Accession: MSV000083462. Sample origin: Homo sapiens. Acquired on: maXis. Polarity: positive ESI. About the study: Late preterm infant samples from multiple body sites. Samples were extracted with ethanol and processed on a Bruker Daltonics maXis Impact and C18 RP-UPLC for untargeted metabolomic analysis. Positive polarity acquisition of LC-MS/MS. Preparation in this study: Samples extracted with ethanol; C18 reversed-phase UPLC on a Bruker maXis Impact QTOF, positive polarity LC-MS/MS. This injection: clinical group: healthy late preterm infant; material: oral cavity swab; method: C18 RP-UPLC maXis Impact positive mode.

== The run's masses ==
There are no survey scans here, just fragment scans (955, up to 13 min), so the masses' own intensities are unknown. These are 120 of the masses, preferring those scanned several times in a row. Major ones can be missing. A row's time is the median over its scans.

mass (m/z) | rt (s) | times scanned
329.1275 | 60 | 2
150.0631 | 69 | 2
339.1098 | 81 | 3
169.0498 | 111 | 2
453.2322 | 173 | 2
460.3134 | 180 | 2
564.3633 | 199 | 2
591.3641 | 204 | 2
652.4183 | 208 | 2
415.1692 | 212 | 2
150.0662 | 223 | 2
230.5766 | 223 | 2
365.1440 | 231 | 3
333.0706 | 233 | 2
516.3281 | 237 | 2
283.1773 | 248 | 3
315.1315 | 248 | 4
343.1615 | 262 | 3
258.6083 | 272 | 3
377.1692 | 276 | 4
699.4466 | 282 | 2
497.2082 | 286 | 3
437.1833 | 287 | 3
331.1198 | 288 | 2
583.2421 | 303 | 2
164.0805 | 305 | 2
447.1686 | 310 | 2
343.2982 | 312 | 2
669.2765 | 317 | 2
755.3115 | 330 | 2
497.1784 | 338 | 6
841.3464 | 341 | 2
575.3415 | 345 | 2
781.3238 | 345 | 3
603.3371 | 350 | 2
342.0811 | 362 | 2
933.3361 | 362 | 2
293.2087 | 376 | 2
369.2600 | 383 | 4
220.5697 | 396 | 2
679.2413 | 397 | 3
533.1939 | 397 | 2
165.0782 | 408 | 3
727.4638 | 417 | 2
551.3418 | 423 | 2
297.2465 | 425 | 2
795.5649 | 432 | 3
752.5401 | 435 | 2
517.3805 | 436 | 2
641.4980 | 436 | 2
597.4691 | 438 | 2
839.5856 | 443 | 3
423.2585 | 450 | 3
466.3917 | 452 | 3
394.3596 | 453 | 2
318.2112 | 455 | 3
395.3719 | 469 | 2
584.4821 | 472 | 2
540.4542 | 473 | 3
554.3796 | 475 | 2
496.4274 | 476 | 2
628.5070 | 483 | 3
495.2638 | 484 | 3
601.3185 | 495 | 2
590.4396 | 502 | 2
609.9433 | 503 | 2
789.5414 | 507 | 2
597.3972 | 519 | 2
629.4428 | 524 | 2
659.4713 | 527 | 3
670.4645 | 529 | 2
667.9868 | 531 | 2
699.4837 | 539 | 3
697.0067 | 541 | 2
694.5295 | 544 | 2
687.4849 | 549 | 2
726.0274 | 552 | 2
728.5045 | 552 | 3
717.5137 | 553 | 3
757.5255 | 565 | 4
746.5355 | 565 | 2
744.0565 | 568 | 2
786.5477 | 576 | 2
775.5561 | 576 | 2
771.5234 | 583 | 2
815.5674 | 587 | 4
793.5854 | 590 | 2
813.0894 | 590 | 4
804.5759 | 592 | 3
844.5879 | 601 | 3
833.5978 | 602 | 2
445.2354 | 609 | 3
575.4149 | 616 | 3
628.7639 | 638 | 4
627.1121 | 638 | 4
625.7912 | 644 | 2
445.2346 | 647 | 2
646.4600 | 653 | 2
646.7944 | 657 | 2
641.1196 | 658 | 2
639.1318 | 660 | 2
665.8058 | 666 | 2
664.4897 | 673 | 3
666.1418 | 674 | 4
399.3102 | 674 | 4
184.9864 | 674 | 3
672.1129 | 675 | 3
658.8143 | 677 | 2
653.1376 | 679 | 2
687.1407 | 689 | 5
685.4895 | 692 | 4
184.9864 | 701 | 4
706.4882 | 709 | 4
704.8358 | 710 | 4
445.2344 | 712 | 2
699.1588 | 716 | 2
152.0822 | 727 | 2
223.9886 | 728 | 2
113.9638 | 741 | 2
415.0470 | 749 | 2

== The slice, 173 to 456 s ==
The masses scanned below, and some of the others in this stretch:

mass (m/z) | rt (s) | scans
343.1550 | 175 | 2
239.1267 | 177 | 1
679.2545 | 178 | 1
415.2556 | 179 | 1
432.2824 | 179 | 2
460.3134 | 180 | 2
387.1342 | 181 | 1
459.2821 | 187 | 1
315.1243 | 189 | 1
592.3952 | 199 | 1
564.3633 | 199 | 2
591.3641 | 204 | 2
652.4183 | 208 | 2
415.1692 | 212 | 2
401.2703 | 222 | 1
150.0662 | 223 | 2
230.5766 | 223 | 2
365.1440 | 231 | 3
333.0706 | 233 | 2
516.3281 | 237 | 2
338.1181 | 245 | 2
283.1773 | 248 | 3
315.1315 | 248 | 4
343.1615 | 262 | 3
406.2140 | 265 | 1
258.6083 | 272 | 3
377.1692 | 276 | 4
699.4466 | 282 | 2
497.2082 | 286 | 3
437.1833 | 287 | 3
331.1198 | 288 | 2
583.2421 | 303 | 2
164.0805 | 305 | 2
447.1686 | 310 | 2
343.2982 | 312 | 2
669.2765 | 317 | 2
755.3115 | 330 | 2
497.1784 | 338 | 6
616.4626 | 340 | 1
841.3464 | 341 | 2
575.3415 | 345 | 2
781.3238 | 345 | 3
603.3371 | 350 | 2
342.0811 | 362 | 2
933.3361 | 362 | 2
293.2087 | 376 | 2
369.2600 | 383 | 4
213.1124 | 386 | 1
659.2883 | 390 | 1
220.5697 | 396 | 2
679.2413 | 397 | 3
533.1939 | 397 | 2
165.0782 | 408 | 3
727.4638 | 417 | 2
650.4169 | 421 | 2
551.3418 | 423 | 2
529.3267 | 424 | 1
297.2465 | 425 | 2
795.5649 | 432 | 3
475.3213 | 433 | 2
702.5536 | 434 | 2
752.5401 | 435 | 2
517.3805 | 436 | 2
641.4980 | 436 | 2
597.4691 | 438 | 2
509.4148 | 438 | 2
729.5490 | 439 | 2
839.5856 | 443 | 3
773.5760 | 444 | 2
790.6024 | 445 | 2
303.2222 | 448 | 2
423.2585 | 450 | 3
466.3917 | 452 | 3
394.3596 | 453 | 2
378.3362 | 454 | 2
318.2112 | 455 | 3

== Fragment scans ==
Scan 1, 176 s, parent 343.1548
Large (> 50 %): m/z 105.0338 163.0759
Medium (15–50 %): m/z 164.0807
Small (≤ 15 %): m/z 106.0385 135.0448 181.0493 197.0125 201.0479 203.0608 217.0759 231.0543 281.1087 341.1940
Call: Tentatively Di(propylene glycol) dibenzoate, CC(COCC(C)OC(=O)c1ccccc1)OC(=O)c1ccccc1 (C20H22O5, [M+H]+). Confidence 0.60. Likely class: Benzene and substituted derivatives.
Possible structures for C20H22O5 [M+H]+ (probability):
Di(propylene glycol) dibenzoate, CC(COCC(C)OC(=O)c1ccccc1)OC(=O)c1ccccc1: 0.60
2-(2-benzoyloxypropoxy)propyl benzoate, CC(COC(=O)c1ccccc1)OCC(C)OC(=O)c1ccccc1: 0.11
3-(3-benzoyloxypropoxy)propyl benzoate, O=C(OCCCOCCCOC(=O)c1ccccc1)c1ccccc1: 0.10
2-(1-benzoyloxypropan-2-yloxy)propyl benzoate, CC(COC(=O)c1ccccc1)OC(C)COC(=O)c1ccccc1: 0.09
something else: 0.10
Fragment ions:
181.0493 = C9H9O4+
163.0759 = C10H11O2+
135.0448 = C8H7O2+
105.0338 = C7H5O+

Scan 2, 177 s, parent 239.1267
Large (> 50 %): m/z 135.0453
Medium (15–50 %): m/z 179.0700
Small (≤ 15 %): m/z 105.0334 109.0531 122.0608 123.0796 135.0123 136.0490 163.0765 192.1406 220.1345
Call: Likely formula C13H18O4 ([M+H]+, ion C13H19O4+). Confidence 0.85.
Possible structures for C13H18O4 [M+H]+ (probability):
2-propan-2-yloxyethyl 4-methoxybenzoate, COc1ccc(C(=O)OCCOC(C)C)cc1: 0.28
2-propoxyethyl 4-methoxybenzoate, CCCOCCOC(=O)c1ccc(OC)cc1: 0.20
something else: 0.52
Fragment ions:
179.0700 = C10H11O3+ (C3H8O lost)
163.0765 = C10H11O2+ (C3H8O2 lost)
135.0453 = C8H7O2+
123.0796 = C8H11O+
105.0334 = C7H5O+

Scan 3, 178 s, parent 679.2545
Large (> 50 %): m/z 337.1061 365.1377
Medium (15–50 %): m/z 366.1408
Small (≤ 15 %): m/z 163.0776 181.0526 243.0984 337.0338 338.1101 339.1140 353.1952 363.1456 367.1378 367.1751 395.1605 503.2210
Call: Formula candidates: C40H39O10+, score 0.31. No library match.

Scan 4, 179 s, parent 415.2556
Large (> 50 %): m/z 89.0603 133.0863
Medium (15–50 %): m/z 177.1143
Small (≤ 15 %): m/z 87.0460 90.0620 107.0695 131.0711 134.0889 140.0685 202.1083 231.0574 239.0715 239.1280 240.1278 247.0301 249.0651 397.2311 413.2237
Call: Best structure, with high confidence: Nonaethylene glycol, OCCOCCOCCOCCOCCOCCOCCOCCOCCO (C18H38O10, [M+H]+). Confidence 0.94. Likely class: Organooxygen compounds.
Possible structures for C18H38O10 [M+H]+ (probability):
Nonaethylene glycol, OCCOCCOCCOCCOCCOCCOCCOCCOCCO: 0.94
something else: 0.06
Fragment ions:
177.1143 = C8H17O4+ (*CCOCCOCCOCCO)
133.0863 = C6H13O3+ (*CCOCCOCCO)
89.0603 = C4H9O2+ (*CCOCCO)
87.0460 = C4H7O2+

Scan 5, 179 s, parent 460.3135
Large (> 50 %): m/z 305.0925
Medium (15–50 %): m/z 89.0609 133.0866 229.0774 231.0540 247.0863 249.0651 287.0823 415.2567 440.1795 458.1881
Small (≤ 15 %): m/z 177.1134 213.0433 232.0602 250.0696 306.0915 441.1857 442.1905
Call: Best ion formula, uncertain: C20H46NO10+. A better scan would help confirm this.

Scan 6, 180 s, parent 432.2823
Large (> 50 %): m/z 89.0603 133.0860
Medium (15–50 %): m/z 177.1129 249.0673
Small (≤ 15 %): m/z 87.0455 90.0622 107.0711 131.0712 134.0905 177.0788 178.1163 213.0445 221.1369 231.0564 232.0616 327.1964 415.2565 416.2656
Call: Comes out with scan 4, and the two masses fit one molecule, C18H38O10, as [M+H]+ there and [M+NH4]+ here. Likely Nonaethylene glycol, OCCOCCOCCOCCOCCOCCOCCOCCOCCO (C18H38O10, [M+NH4]+). Confidence 0.86. Likely class: Organooxygen compounds.
Possible structures for C18H38O10 [M+NH4]+ (probability):
Nonaethylene glycol, OCCOCCOCCOCCOCCOCCOCCOCCOCCO: 0.86
something else: 0.14
Fragment ions:
415.2565 = C18H39O10+ (NH3 lost)
221.1369 = C10H21O5+ (*CCOCCOCCOCCOCCO)
177.1129 = C8H17O4+ (*CCOCCOCCOCCO)
133.0860 = C6H13O3+ (*CCOCCOCCO)
89.0603 = C4H9O2+ (*CCOCCO)
87.0455 = C4H7O2+

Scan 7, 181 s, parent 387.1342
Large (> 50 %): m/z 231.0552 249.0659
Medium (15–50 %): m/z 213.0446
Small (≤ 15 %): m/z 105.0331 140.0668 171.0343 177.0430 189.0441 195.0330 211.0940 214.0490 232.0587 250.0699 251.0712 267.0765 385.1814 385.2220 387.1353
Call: Formula candidates: C20H20FN2O5+, score 0.09. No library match.

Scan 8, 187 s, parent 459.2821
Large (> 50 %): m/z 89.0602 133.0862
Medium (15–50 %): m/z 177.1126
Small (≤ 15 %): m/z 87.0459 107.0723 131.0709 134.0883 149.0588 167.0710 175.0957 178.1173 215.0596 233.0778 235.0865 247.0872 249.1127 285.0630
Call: Likely decaethylene glycol, OCCOCCOCCOCCOCCOCCOCCOCCOCCOCCO (C20H42O11, [M+H]+). Confidence 0.86. Likely class: Organooxygen compounds.
Possible structures for C20H42O11 [M+H]+ (probability):
decaethylene glycol, OCCOCCOCCOCCOCCOCCOCCOCCOCCOCCO: 0.86
something else: 0.14
Fragment ions:
177.1126 = C8H17O4+ (*CCOCCOCCOCCO)
133.0862 = C6H13O3+ (*CCOCCOCCO)
107.0723 = C4H11O3+ (*OCCOCCO)
89.0602 = C4H9O2+ (*CCOCCO)
87.0459 = C4H7O2+

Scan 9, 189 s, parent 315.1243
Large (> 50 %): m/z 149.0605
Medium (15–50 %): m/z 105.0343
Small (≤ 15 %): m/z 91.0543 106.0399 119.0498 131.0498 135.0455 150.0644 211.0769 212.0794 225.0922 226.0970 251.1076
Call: Likely Diethylene glycol dibenzoate, O=C(OCCOCCOC(=O)c1ccccc1)c1ccccc1 or a close isomer (C18H18O5, [M+H]+). Confidence 0.88.
Possible structures for C18H18O5 [M+H]+ (probability):
Diethylene glycol dibenzoate, O=C(OCCOCCOC(=O)c1ccccc1)c1ccccc1: 0.48
something else: 0.52
Fragment ions:
225.0922 = C15H13O2+ (C3H6O3 lost)
149.0605 = C9H9O2+
105.0343 = C7H5O+

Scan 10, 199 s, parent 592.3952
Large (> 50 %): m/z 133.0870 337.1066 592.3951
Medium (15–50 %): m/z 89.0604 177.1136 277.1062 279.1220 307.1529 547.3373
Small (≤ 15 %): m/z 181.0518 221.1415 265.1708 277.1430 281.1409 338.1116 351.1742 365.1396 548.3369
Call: Ion formula C26H58NO13+; adduct and structure open. Confidence 0.92. Likely class: Organooxygen compounds.
Fragment ions:
592.3951 = C26H58NO13+ (precursor)
547.3373 = C24H51O13+ (C2H7N lost)
307.1529 = C17H23O5+
281.1409 = C15H21O5+
279.1220 = C15H19O5+
277.1430 = C16H21O4+
277.1062 = C15H17O5+
181.0518 = C9H9O4+
177.1136 = C8H17O4+
133.0870 = C6H13O3+
89.0604 = C4H9O2+

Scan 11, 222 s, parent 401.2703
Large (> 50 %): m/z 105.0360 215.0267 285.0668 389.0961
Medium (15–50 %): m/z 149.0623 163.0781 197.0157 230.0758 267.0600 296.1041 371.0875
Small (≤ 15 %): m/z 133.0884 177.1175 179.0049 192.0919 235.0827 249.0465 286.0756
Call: No formula scored well. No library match.

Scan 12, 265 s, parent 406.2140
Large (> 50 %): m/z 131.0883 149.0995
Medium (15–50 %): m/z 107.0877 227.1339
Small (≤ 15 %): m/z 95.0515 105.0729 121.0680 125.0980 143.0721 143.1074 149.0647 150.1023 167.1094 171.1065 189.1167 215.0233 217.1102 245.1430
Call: Low-mass fragments fit 125.0980 C8H13O+, 107.0877 C8H11+. No formula scored well. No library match.

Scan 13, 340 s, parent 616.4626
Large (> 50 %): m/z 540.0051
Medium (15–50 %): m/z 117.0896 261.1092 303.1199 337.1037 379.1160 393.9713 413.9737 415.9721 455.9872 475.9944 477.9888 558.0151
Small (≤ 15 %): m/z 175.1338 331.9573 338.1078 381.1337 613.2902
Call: Best ion formula, uncertain: C30H66NO11+. Another ion of the same compound would help confirm this. Some main peaks are unassigned, so the spectrum may be mixed.

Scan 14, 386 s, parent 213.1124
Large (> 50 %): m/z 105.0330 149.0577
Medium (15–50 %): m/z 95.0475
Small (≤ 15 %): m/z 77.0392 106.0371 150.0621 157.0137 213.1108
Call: Best ion formula, uncertain: C11H17O4+. This spectrum alone may not be enough to confirm it. Confidence 0.76.
Possible structures for C11H16O4 [M+H]+ (probability):
4-(3-hydroxypropyl)-2,6-dimethoxyphenol, COc1cc(CCCO)cc(OC)c1O: 0.08
2-[2-hydroxyethoxy(phenyl)methoxy]ethanol, OCCOC(OCCO)c1ccccc1: 0.03
something else: 0.89
Fragment ions:
213.1108 = C11H17O4+ (precursor)
105.0330 = C7H5O+
95.0475 = C6H7O+
77.0392 = C6H5+

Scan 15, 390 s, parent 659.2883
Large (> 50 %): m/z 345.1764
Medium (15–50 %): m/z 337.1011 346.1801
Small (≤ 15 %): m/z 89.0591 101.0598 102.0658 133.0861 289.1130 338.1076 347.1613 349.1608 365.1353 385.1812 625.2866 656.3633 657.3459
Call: Formula candidates: C38H43O10+, score 0.12. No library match.

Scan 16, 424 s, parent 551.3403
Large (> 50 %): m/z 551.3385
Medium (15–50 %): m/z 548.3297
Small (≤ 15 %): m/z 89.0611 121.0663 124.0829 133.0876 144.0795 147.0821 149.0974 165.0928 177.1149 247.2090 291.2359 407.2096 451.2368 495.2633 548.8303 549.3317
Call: Low-mass fragments fit 89.0611 C4H9O2+. Often a marker: 89.0611 (polyethylene glycol unit); isomers are possible. No formula scored well. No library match.

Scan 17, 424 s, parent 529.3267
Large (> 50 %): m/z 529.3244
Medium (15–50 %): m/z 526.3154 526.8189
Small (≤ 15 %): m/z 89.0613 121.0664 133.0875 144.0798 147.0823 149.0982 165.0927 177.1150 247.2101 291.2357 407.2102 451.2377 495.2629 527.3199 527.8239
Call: Best ion formula, uncertain: C26H51NaO7P+. Another ion of the same compound would help confirm this.

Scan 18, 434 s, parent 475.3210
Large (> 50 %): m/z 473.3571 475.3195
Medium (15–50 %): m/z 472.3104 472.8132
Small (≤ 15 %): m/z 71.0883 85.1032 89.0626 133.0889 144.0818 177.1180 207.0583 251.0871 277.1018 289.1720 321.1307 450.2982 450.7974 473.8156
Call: Best ion formula, uncertain: C27H43N2O5+. This spectrum alone may not be enough to confirm it. Some main peaks are unassigned, so the spectrum may be mixed.

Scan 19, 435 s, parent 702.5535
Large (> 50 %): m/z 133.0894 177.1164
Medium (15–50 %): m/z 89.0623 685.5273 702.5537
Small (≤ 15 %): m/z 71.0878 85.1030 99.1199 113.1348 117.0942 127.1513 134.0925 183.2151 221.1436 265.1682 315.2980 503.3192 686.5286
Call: Mass differences fit NH3 to 685.5273. Low-mass fragments fit 85.1030 C6H13+. No formula scored well. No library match.

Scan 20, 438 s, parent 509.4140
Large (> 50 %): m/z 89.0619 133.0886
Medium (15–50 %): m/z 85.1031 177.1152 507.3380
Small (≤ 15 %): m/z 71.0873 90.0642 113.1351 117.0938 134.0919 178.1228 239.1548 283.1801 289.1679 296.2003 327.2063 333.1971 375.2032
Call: Low-mass fragments fit 85.1031 C6H13+, 71.0873 C5H11+. No formula scored well. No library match.

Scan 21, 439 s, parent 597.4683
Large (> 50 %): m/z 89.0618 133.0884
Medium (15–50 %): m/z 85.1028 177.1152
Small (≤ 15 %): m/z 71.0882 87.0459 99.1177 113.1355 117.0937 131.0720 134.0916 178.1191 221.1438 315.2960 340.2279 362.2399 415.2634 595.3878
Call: Low-mass fragments fit 89.0618 C4H9O2+, 87.0459 C4H7O2+, 85.1028 C6H13+. Often a marker: 89.0618 (polyethylene glycol unit); isomers are possible. No formula scored well. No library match.

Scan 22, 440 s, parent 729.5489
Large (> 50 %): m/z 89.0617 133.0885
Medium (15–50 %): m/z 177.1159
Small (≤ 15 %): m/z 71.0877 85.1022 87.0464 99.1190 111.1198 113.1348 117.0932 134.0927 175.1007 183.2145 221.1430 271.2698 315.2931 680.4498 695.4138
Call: Low-mass fragments fit 89.0617 C4H9O2+, 85.1022 C6H13+. Often a marker: 89.0617 (polyethylene glycol unit); isomers are possible. No formula scored well. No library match.

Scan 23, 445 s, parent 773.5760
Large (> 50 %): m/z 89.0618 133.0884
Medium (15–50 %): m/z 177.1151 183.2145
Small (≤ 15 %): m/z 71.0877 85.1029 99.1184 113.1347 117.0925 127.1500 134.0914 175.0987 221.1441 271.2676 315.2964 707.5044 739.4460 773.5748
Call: Low-mass fragments fit 127.1500 C9H19+, 99.1184 C7H15+, 89.0618 C4H9O2+, 85.1029 C6H13+. Often a marker: 89.0618 (polyethylene glycol unit); isomers are possible. No formula scored well. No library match.

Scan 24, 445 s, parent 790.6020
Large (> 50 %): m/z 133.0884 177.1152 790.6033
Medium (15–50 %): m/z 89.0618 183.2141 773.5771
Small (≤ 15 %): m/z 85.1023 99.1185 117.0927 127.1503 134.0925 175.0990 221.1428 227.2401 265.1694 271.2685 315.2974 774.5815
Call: Mass differences fit NH3 to 773.5771. Low-mass fragments fit 127.1503 C9H19+, 99.1185 C7H15+, 89.0618 C4H9O2+, 85.1023 C6H13+. Often a marker: 89.0618 (polyethylene glycol unit); isomers are possible. No formula scored well. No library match.

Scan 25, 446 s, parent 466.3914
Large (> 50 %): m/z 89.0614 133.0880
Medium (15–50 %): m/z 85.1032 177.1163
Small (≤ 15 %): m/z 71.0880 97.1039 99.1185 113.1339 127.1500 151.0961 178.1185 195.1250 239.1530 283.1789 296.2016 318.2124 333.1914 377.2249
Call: Low-mass fragments fit 127.1500 C9H19+, 89.0614 C4H9O2+, 85.1032 C6H13+. Often a marker: 89.0614 (polyethylene glycol unit); isomers are possible. No formula scored well. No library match.

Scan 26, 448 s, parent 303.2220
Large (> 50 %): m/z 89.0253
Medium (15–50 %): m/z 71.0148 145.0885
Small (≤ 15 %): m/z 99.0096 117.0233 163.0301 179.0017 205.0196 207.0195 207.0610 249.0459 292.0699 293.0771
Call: Low-mass fragments fit 99.0096 C4H3O3+, 71.0148 C3H3O2+. No formula scored well. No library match.

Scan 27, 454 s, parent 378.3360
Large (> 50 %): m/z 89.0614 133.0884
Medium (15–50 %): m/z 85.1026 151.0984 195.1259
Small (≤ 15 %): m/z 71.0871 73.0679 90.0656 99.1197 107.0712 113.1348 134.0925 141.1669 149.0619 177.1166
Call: Low-mass fragments fit 89.0614 C4H9O2+, 85.1026 C6H13+, 71.0871 C5H11+. Often a marker: 89.0614 (polyethylene glycol unit); isomers are possible. No formula scored well. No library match.

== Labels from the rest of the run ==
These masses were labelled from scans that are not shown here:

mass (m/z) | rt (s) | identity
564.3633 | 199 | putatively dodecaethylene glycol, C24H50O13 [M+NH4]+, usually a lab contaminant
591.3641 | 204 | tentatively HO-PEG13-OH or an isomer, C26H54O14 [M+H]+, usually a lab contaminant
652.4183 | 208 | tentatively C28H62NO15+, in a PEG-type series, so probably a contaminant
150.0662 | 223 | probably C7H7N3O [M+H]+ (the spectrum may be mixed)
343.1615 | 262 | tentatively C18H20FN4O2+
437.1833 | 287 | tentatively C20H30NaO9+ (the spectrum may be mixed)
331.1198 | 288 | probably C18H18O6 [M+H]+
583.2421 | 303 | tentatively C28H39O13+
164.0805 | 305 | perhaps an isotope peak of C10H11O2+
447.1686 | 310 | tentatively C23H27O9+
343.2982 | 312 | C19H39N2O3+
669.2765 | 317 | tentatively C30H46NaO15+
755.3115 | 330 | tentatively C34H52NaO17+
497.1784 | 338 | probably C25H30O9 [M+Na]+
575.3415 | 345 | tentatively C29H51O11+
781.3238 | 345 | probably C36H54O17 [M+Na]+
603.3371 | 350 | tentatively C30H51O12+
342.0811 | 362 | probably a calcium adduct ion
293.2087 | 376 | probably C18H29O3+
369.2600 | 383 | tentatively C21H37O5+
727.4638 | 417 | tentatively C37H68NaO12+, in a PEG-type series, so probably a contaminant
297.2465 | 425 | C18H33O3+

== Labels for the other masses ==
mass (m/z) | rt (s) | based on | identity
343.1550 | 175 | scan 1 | tentatively Di(propylene glycol) dibenzoate, C20H22O5 [M+H]+, usually a lab contaminant
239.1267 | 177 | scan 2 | probably C13H18O4 [M+H]+
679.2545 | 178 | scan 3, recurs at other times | unlabelled (perhaps background, or a peak's tail)
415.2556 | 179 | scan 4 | Nonaethylene glycol, C18H38O10 [M+H]+, usually a lab contaminant
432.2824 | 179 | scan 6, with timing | probably [M+NH4]+ of the molecule that gives 415.2556 (Nonaethylene glycol), usually a lab contaminant
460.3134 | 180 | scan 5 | tentatively C20H46NO10+
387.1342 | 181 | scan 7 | unlabelled
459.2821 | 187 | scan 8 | likely decaethylene glycol, C20H42O11 [M+H]+, usually a lab contaminant
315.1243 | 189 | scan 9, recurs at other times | likely Diethylene glycol dibenzoate or an isomer, C18H18O5 [M+H]+, usually a lab contaminant (perhaps background, or a peak's tail)
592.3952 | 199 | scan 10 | C26H58NO13+
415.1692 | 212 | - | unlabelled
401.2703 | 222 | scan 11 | unlabelled
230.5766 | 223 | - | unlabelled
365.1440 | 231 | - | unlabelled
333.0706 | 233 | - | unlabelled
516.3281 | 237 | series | likely a PEG-type polymer or detergent, one of a series 44.026 Da apart in neutral mass
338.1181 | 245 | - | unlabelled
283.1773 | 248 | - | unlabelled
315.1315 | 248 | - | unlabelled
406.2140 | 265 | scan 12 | unlabelled
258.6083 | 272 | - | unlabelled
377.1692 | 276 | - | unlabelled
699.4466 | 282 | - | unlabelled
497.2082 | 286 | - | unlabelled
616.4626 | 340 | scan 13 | tentatively C30H66NO11+ (the spectrum may be mixed)
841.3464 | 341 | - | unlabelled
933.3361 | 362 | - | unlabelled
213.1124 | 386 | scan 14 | tentatively C11H17O4+
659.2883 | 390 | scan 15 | unlabelled
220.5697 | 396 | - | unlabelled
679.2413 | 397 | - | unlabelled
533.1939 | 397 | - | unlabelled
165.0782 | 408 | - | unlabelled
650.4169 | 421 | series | likely a PEG-type polymer or detergent, one of a series 44.026 Da apart in neutral mass
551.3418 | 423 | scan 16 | unlabelled
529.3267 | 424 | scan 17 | tentatively C26H51NaO7P+
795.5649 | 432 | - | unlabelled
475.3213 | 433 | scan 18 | tentatively C27H43N2O5+ (the spectrum may be mixed)
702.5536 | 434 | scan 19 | unlabelled
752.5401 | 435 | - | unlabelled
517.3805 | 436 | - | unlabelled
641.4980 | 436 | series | likely a PEG-type polymer or detergent, one of a series 44.026 Da apart in neutral mass
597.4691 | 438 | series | likely a PEG-type polymer or detergent, one of a series 44.026 Da apart in neutral mass
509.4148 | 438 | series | likely a PEG-type polymer or detergent, one of a series 44.026 Da apart in neutral mass
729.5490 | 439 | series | likely a PEG-type polymer or detergent, one of a series 44.026 Da apart in neutral mass
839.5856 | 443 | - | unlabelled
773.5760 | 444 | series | likely a PEG-type polymer or detergent, one of a series 44.026 Da apart in neutral mass
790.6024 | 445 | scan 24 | unlabelled
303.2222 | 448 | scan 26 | unlabelled
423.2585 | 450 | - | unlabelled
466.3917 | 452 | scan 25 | unlabelled
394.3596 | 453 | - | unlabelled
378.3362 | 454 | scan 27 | unlabelled
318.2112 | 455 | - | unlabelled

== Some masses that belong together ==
- At 179 s, 2 masses probably come from one molecule, Nonaethylene glycol (C18H38O10), usually a lab contaminant: 415.2556 [M+H]+ and 432.2824 [M+NH4]+.